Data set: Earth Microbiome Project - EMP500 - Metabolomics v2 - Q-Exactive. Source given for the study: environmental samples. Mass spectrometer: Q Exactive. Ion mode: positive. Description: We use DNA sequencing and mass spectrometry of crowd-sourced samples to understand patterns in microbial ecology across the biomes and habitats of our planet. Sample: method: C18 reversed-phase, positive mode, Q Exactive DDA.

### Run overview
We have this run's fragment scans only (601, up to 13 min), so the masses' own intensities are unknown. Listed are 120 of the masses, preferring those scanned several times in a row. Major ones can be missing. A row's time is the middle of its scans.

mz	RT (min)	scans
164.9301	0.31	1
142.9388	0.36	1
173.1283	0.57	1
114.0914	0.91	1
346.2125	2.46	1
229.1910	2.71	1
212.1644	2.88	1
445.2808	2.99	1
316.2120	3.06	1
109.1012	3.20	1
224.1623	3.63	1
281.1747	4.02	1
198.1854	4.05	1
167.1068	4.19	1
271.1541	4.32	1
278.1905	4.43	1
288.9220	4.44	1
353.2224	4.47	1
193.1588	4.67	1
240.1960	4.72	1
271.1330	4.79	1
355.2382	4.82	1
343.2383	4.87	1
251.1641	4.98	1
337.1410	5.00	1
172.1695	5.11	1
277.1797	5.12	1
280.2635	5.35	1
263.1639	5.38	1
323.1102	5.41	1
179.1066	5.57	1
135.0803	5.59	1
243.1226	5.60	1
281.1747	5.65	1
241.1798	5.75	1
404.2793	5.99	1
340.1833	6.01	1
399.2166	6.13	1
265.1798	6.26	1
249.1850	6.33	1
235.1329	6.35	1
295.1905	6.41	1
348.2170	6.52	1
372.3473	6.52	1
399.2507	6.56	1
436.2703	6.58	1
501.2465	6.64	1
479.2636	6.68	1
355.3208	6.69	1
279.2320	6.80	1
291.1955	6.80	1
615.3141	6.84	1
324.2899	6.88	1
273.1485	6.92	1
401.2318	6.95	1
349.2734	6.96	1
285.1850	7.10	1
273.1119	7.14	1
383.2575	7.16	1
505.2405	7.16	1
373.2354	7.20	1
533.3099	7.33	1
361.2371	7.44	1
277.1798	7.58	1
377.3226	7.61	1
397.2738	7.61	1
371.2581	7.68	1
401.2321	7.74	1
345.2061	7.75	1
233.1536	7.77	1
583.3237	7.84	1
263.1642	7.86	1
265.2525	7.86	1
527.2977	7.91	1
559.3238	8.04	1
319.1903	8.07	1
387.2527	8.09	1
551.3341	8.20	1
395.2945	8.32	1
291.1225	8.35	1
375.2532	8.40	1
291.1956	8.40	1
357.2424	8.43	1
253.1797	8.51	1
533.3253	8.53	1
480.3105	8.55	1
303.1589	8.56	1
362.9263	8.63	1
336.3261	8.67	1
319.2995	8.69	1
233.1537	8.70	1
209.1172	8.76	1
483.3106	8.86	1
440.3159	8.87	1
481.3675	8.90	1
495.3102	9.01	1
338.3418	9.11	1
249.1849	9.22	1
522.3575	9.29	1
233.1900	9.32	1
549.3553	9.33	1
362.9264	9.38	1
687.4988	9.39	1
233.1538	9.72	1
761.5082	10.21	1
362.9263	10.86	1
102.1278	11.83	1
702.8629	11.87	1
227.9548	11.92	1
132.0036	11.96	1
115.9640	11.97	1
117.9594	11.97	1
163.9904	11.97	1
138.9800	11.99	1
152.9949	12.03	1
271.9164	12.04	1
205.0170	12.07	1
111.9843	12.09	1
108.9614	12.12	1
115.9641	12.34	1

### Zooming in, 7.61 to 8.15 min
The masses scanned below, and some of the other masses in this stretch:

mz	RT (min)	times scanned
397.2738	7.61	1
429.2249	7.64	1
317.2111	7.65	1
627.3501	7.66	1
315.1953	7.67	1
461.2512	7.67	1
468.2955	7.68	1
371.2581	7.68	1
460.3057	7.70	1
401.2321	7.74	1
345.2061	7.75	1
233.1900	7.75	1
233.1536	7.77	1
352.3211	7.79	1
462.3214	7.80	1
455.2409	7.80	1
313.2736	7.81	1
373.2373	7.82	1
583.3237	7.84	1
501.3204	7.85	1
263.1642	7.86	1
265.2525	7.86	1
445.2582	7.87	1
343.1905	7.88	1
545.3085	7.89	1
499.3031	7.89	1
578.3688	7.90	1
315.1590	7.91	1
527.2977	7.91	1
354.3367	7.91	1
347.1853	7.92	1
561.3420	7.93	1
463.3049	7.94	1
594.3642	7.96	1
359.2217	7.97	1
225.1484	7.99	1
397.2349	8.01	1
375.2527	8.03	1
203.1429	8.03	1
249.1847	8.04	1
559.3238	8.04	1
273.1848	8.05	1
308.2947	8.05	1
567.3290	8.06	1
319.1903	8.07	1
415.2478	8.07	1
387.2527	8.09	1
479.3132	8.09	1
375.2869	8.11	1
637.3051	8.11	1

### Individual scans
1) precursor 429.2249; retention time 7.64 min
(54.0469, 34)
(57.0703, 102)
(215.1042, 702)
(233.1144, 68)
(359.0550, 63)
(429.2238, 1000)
Tentative composition C23H34NaO6+. Confidence 0.69.
Annotated peaks:
- 429.2238 precursor
- 233.1144 C12H18NaO3+
- 215.1042 C12H16NaO2+
- 57.0703 C4H9+

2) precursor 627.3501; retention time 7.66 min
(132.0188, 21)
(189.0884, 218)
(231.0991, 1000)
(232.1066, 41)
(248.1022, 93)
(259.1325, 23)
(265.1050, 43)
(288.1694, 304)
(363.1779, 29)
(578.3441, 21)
Formula candidates: C34H52NaO9+, score 0.23.

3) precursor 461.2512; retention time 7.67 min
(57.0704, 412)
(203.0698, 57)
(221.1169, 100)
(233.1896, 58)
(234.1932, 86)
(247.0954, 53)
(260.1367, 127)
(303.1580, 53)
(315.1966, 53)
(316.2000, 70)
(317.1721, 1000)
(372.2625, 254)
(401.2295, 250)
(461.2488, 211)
Tentative composition C24H38NaO7+. Confidence 0.56.
Annotated peaks:
- 461.2488 precursor
- 401.2295 C22H34NaO5+ (C2H4O2 lost)
- 372.2625 C22H37NaO3+•
- 317.1721 C17H26NaO4+
- 315.1966 C20H27O3+
- 303.1580 C18H23O4+
- 233.1896 C16H25O+
- 221.1169 C13H17O3+
- 203.0698 C12H11O3+
- 57.0704 C4H9+

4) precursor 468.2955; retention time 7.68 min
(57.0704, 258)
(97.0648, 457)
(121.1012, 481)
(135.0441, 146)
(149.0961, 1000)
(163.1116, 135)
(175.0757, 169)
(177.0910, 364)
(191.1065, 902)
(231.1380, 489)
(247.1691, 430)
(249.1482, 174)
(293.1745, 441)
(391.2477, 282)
Likely formula C25H38O7 ([M+NH4]+, ion C25H42NO7+). Confidence 0.89.
Annotated peaks:
- 391.2477 C23H35O5+ (C2H7NO2 lost)
- 293.1745 C17H25O4+
- 249.1482 C15H21O3+
- 247.1691 C16H23O2+
- 231.1380 C15H19O2+
- 191.1065 C12H15O2+
- 177.0910 C11H13O2+
- 175.0757 C11H11O2+
- 163.1116 C11H15O+
- 149.0961 C10H13O+
- 135.0441 C8H7O2+
- 121.1012 C9H13+
- 97.0648 C6H9O+
- 57.0704 C4H9+

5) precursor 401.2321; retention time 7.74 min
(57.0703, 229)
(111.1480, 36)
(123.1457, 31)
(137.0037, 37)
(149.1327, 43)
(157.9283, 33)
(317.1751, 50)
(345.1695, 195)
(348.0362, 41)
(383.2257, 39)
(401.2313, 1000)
Tentative composition C24H33O5+. Confidence 0.81.
Chance of each structure for C24H32O5 [M+H]+:
- Mammea C/AA, CCCCCc1cc(=O)oc2c(CC=C(C)C)c(O)c(C(=O)CC(C)C)c(O)c12: 31%
- CCCCCc1cc(=O)oc2c(C(=O)CC(C)C)c(O)c(CC=C(C)C)c(O)c12: 14%
- Mammea C/BB, (-)-, CCCCCc1cc(=O)oc2c(C(=O)C(C)CC)c(O)c(CC=C(C)C)c(O)c12: 8%
- not listed: 47%
Annotated peaks:
- 401.2313 precursor
- 345.1695 C20H25O5+ (C4H8 lost)
- 317.1751 C19H25O4+ (C5H8O lost)
- 149.1327 C11H17+
- 57.0703 C4H9+

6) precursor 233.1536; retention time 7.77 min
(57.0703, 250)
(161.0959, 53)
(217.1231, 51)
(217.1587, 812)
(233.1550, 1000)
Ion formula C15H21O2+; adduct and structure open.

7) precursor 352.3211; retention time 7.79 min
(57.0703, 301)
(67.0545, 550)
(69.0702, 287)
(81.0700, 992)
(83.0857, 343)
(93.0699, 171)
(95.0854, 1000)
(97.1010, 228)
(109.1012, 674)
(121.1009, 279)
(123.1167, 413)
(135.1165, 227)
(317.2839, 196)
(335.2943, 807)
Ion formula C22H42NO2+; adduct and structure open. Confidence 1.00.
Annotated peaks:
- 335.2943 C22H39O2+ (NH3 lost)
- 317.2839 C22H37O+ (H2O + NH3 lost)
- 135.1165 C10H15+
- 123.1167 C9H15+
- 121.1009 C9H13+
- 109.1012 C8H13+
- 97.1010 C7H13+
- 95.0854 C7H11+
- 93.0699 C7H9+
- 83.0857 C6H11+
- 81.0700 C6H9+
- 69.0702 C5H9+
- 67.0545 C5H7+
- 57.0703 C4H9+

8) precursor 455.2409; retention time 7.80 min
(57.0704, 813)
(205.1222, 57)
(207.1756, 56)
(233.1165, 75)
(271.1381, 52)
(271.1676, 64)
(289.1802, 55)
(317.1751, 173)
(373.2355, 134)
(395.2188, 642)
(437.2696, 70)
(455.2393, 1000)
Formula candidates: C20H40O9P+, score 0.80. Top candidate: [M+H]+ of C20H39O9P. Assuming C20H40O9P+: peaks explained: 395.2188 C18H36O7P+, 373.2355 C16H38O7P+, 317.1751 C19H25O4+, 289.1802 C18H25O3+, 271.1676 C11H28O5P+, 233.1165 C14H17O3+, 205.1222 C13H17O2+, 57.0704 C4H9+. Precursor loses C2H4O2 to 395.2188.

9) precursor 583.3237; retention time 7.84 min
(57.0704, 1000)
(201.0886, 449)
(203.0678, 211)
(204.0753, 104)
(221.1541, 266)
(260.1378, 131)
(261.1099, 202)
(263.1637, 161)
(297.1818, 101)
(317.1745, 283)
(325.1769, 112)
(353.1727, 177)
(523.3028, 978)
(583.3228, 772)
Likely formula C32H48O8 ([M+Na]+, ion C32H48NaO8+). Confidence 0.96.
Annotated peaks:
- 583.3228 precursor
- 523.3028 C30H44NaO6+ (C2H4O2 lost)
- 353.1727 C20H26NaO4+
- 325.1769 C19H26NaO3+
- 317.1745 C19H25O4+
- 297.1818 C18H26NaO2+
- 263.1637 C16H23O3+
- 261.1099 C13H18NaO4+
- 260.1378 C14H21NaO3+•
- 221.1541 C14H21O2+
- 204.0753 C10H13NaO3+•
- 203.0678 C10H12NaO3+
- 201.0886 C11H14NaO2+
- 57.0704 C4H9+

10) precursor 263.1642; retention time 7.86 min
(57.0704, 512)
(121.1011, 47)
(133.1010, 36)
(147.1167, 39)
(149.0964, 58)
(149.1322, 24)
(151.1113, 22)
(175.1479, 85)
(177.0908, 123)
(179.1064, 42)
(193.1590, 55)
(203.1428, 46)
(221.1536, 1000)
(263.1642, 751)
Ion formula C16H23O3+; adduct and structure open. Confidence 0.99.
Annotated peaks:
- 263.1642 precursor
- 221.1536 C14H21O2+ (C2H2O lost)
- 203.1428 C14H19O+ (C2H4O2 lost)
- 193.1590 C13H21O+ (C3H2O2 lost)
- 179.1064 C11H15O2+ (C5H8O lost)
- 177.0908 C11H13O2+ (C5H10O lost)
- 175.1479 C13H19+ (C3H4O3 lost)
- 149.0964 C10H13O+
- 121.1011 C9H13+
- 57.0704 C4H9+

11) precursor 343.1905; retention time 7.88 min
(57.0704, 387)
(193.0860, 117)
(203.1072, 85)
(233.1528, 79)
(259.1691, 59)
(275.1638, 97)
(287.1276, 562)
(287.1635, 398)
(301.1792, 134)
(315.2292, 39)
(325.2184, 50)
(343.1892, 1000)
Ion formula C21H27O4+; adduct and structure open. Confidence 0.97.
Annotated peaks:
- 343.1892 precursor
- 301.1792 C19H25O3+ (C2H2O lost)
- 287.1635 C18H23O3+ (C3H4O lost)
- 287.1276 C17H19O4+ (C4H8 lost)
- 275.1638 C17H23O3+ (C4H4O lost)
- 259.1691 C17H23O2+ (C4H4O2 lost)
- 233.1528 C15H21O2+
- 203.1072 C13H15O2+
- 193.0860 C11H13O3+
- 57.0704 C4H9+

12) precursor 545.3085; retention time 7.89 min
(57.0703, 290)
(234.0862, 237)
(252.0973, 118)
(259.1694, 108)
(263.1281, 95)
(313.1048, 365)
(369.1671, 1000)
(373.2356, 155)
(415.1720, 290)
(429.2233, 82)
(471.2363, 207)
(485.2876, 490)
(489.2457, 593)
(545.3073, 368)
Likely formula C29H46O8 ([M+Na]+, ion C29H46NaO8+). Confidence 0.96.
Annotated peaks:
- 545.3073 precursor
- 489.2457 C25H38NaO8+ (C4H8 lost)
- 485.2876 C27H42NaO6+ (C2H4O2 lost)
- 471.2363 C25H36NaO7+ (C4H10O lost)
- 429.2233 C23H34NaO6+
- 415.1720 C21H28NaO7+
- 373.2356 C21H34NaO4+
- 369.1671 C20H26NaO5+
- 313.1048 C16H18NaO5+
- 263.1281 C15H19O4+
- 259.1694 C17H23O2+
- 234.0862 C11H15NaO4+•
- 57.0703 C4H9+

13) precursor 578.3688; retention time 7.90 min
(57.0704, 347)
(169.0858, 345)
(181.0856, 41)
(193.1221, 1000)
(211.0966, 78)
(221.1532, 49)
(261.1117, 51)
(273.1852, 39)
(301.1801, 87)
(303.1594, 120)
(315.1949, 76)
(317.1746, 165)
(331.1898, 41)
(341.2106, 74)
Comes out with scan 9, and the two masses fit one molecule, C32H48O8, as [M+Na]+ there and [M+NH4]+ here. So this ion is probably C32H52NO8+.
Annotated peaks:
- 341.2106 C22H29O3+
- 331.1898 C20H27O4+
- 317.1746 C19H25O4+
- 315.1949 C20H27O3+
- 303.1594 C18H23O4+
- 301.1801 C19H25O3+
- 261.1117 C15H17O4+
- 221.1532 C14H21O2+
- 211.0966 C11H15O4+
- 193.1221 C12H17O2+
- 181.0856 C10H13O3+
- 169.0858 C9H13O3+
- 57.0704 C4H9+

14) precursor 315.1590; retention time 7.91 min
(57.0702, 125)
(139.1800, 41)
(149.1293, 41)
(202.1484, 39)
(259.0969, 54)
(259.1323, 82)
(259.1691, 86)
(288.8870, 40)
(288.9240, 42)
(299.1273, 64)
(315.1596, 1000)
Tentative composition C19H23O4+. Confidence 0.85.
Annotated peaks:
- 315.1596 precursor
- 299.1273 C18H19O4+ (CH4 lost)
- 259.1691 C17H23O2+ (C2O2 lost)
- 259.1323 C16H19O3+ (C3H4O lost)
- 259.0969 C15H15O4+ (C4H8 lost)
- 57.0702 C4H9+

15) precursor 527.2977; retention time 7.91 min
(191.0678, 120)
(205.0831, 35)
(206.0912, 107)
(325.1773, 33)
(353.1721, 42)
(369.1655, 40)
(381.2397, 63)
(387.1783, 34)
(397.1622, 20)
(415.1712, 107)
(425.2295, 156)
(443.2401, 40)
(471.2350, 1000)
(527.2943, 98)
Likely formula C29H44O7 ([M+Na]+, ion C29H44NaO7+). Confidence 0.91.
Annotated peaks:
- 527.2943 precursor
- 471.2350 C25H36NaO7+ (C4H8 lost)
- 443.2401 C24H36NaO6+ (C5H8O lost)
- 425.2295 C24H34NaO5+
- 415.1712 C21H28NaO7+
- 381.2397 C23H34NaO3+
- 353.1721 C20H26NaO4+
- 191.0678 C9H12NaO3+

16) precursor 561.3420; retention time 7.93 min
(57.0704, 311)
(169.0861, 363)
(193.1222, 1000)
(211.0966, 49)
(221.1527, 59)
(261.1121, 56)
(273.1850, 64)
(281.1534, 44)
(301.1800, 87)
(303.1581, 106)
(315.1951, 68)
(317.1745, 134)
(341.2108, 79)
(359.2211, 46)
Likely formula C32H48O8 ([M+H]+, ion C32H49O8+). Confidence 0.86.
Annotated peaks:
- 359.2211 C22H31O4+
- 341.2108 C22H29O3+
- 317.1745 C19H25O4+
- 315.1951 C20H27O3+
- 303.1581 C18H23O4+
- 301.1800 C19H25O3+
- 281.1534 C19H21O2+
- 273.1850 C18H25O2+
- 261.1121 C15H17O4+
- 221.1527 C14H21O2+
- 211.0966 C11H15O4+
- 193.1222 C12H17O2+
- 169.0861 C9H13O3+
- 57.0704 C4H9+

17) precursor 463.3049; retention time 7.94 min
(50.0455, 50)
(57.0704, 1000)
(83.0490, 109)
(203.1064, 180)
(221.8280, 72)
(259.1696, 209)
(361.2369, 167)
Tentative composition C27H43O6+. This ion alone may not settle the call. Confidence 0.68.
Annotated peaks:
- 361.2369 C22H33O4+
- 259.1696 C17H23O2+
- 203.1064 C13H15O2+
- 83.0490 C5H7O+
- 57.0704 C4H9+

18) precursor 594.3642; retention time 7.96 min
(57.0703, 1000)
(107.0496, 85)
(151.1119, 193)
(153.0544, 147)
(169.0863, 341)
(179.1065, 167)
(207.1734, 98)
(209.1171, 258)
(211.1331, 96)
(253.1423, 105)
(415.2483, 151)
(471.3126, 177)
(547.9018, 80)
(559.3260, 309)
Tentative composition C32H52NO9+. This ion alone may not settle the call. Confidence 0.54.
Annotated peaks:
- 559.3260 C32H47O8+ (H2O + NH3 lost)
- 415.2483 C25H35O5+
- 211.1331 C12H19O3+
- 209.1171 C12H17O3+
- 179.1065 C11H15O2+
- 169.0863 C9H13O3+
- 153.0544 C8H9O3+
- 151.1119 C10H15O+
- 107.0496 C7H7O+
- 57.0703 C4H9+

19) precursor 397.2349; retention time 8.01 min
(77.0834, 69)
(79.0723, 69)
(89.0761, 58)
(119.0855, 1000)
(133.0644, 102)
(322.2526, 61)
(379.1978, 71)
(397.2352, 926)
Tentative composition C23H34NaO4+. This ion alone may not settle the call. Confidence 0.72.
Annotated peaks:
- 397.2352 precursor
- 133.0644 C9H9O+
- 119.0855 C9H11+

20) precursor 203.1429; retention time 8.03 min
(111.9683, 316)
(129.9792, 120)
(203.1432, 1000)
Ion formula C14H19O+; adduct and structure open. This scan alone may not settle the call.

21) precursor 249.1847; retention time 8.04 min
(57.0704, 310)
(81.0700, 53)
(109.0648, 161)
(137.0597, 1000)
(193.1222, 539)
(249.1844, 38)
Ion formula C16H25O2+; adduct and structure open. Confidence 1.00.
Annotated peaks:
- 249.1844 precursor
- 193.1222 C12H17O2+ (C4H8 lost)
- 137.0597 C8H9O2+
- 109.0648 C7H9O+
- 81.0700 C6H9+
- 57.0704 C4H9+

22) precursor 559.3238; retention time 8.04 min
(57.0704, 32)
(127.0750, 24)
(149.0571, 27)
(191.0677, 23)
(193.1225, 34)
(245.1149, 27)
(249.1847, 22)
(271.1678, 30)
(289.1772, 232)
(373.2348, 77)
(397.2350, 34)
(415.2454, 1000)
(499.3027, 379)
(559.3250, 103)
Likely formula C30H48O8 ([M+Na]+, ion C30H48NaO8+). Confidence 0.98.
Annotated peaks:
- 559.3250 precursor
- 499.3027 C28H44NaO6+ (C2H4O2 lost)
- 415.2454 C23H36NaO5+
- 373.2348 C21H34NaO4+
- 289.1772 C16H26NaO3+

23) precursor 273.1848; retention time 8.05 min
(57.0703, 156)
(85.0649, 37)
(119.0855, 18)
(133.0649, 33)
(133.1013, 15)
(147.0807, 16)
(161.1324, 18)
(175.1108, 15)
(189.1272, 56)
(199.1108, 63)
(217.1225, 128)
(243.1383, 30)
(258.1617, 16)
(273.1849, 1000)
Likely formula C18H24O2 ([M+H]+, ion C18H25O2+). Confidence 0.76.
Annotated peaks:
- 273.1849 precursor
- 258.1617 C17H22O2+•
- 243.1383 C16H19O2+ (C2H6 lost)
- 217.1225 C14H17O2+ (C4H8 lost)
- 199.1108 C14H15O+ (C4H10O lost)
- 189.1272 C13H17O+ (C5H8O lost)
- 175.1108 C12H15O+ (C6H10O lost)
- 161.1324 C12H17+
- 147.0807 C10H11O+
- 133.1013 C10H13+
- 133.0649 C9H9O+
- 119.0855 C9H11+
- 85.0649 C5H9O+
- 57.0703 C4H9+

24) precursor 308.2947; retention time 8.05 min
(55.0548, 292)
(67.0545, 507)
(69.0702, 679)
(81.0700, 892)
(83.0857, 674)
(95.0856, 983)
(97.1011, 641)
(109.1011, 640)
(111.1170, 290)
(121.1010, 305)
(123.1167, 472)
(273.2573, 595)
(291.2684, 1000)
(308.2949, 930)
Likely formula C20H37NO ([M+H]+, ion C20H38NO+). Confidence 0.75.
Annotated peaks:
- 308.2949 precursor
- 291.2684 C20H35O+ (NH3 lost)
- 273.2573 C20H33+ (H2O + NH3 lost)
- 123.1167 C9H15+
- 121.1010 C9H13+
- 111.1170 C8H15+
- 109.1011 C8H13+
- 97.1011 C7H13+
- 95.0856 C7H11+
- 83.0857 C6H11+
- 81.0700 C6H9+
- 69.0702 C5H9+
- 67.0545 C5H7+
- 55.0548 C4H7+

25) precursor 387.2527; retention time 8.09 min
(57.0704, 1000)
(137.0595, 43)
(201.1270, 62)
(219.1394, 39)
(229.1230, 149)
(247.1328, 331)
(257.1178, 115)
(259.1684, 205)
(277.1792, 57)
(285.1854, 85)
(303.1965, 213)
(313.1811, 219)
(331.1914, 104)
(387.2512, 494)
Likely formula C24H34O4 ([M+H]+, ion C24H35O4+). Confidence 0.86.
Annotated peaks:
- 387.2512 precursor
- 331.1914 C20H27O4+ (C4H8 lost)
- 313.1811 C20H25O3+ (C4H10O lost)
- 303.1965 C19H27O3+ (C5H8O lost)
- 285.1854 C19H25O2+
- 277.1792 C17H25O3+
- 259.1684 C17H23O2+
- 257.1178 C16H17O3+
- 247.1328 C15H19O3+
- 229.1230 C15H17O2+
- 201.1270 C14H17O+
- 137.0595 C8H9O2+
- 57.0704 C4H9+

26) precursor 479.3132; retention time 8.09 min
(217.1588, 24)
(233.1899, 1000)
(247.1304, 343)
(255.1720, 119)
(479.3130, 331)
Tentative composition C29H44NaO4+. This ion alone may not settle the call. Confidence 0.90.
Annotated peaks:
- 479.3130 precursor
- 255.1720 C16H24NaO+
- 247.1304 C13H20NaO3+
- 233.1899 C16H25O+

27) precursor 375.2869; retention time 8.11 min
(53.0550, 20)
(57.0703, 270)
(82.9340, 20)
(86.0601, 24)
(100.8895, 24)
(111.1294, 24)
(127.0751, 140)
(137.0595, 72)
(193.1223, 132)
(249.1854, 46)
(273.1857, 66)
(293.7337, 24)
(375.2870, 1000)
Ion formula C22H40NaO3+; adduct and structure open. This ion alone may not settle the call. Confidence 0.97.
Annotated peaks:
- 375.2870 precursor
- 249.1854 C16H25O2+
- 193.1223 C12H17O2+
- 137.0595 C8H9O2+
- 127.0751 C7H11O2+
- 57.0703 C4H9+

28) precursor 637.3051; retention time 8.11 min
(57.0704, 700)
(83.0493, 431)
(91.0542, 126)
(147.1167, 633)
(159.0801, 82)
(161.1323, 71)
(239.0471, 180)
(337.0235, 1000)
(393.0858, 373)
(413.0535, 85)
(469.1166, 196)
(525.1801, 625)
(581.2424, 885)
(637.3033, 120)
Tentative composition C33H51O8P2+. Confidence 0.66.
Chance of each structure for C33H50O8P2 [M+H]+:
- CC(C)(C)c1ccc(OP2(=O)OCC3(CO2)COP(=O)(Oc2ccc(C(C)(C)C)cc2C(C)(C)C)OC3)c(C(C)(C)C)c1: 49%
- not listed: 51%
Annotated peaks:
- 637.3033 precursor
- 581.2424 C29H43O8P2+ (C4H8 lost)
- 525.1801 C25H35O8P2+
- 469.1166 C21H27O8P2+
- 413.0535 C17H19O8P2+
- 393.0858 C15H23O8P2+
- 337.0235 C11H15O8P2+
- 239.0471 C11H12O4P+
- 161.1323 C12H17+
- 159.0801 C11H11O+
- 147.1167 C11H15+
- 91.0542 C7H7+
- 83.0493 C5H7O+
- 57.0704 C4H9+

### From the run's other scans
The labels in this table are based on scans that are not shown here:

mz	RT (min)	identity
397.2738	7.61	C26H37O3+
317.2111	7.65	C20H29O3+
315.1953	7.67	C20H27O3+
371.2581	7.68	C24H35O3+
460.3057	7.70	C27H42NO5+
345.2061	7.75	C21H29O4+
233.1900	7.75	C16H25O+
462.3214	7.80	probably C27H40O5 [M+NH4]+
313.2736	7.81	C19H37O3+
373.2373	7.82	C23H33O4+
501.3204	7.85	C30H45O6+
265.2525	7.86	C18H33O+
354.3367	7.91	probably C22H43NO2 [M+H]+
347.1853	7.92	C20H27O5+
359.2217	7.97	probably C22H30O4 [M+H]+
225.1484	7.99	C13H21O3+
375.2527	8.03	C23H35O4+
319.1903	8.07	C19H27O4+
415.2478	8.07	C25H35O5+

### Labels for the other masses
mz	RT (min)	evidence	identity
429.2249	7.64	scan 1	tentatively C23H34NaO6+
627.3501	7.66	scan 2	not assigned
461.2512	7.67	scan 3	tentatively C24H38NaO7+
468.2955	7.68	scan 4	probably C25H38O7 [M+NH4]+
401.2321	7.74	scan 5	tentatively C24H33O5+
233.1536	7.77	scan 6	probably C15H21O2+
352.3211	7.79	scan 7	C22H42NO2+
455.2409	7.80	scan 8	not assigned
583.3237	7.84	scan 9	probably C32H48O8 [M+Na]+
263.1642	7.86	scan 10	C16H23O3+
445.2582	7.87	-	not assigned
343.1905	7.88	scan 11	C21H27O4+
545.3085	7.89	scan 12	probably C29H46O8 [M+Na]+
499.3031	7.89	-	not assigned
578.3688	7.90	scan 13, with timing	probably [M+NH4]+ of the molecule that gives 561.3420 (C32H48O8)
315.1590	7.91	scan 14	tentatively C19H23O4+
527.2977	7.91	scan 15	probably C29H44O7 [M+Na]+
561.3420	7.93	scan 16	probably C32H48O8 [M+H]+
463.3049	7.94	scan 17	tentatively C27H43O6+
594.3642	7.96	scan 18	tentatively C32H52NO9+
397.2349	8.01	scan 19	tentatively C23H34NaO4+
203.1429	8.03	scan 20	probably C14H19O+
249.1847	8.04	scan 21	C16H25O2+
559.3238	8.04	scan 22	probably C30H48O8 [M+Na]+
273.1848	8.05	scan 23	probably C18H24O2 [M+H]+
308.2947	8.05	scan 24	probably C20H37NO [M+H]+
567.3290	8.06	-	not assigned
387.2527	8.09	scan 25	probably C24H34O4 [M+H]+
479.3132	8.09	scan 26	tentatively C29H44NaO4+
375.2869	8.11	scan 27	probably C22H40NaO3+
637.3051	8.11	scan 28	tentatively C33H51O8P2+

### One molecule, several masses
- At 7.93 min, 2 masses probably come from one molecule, C32H48O8: 561.3420 [M+H]+ and 578.3688 [M+NH4]+.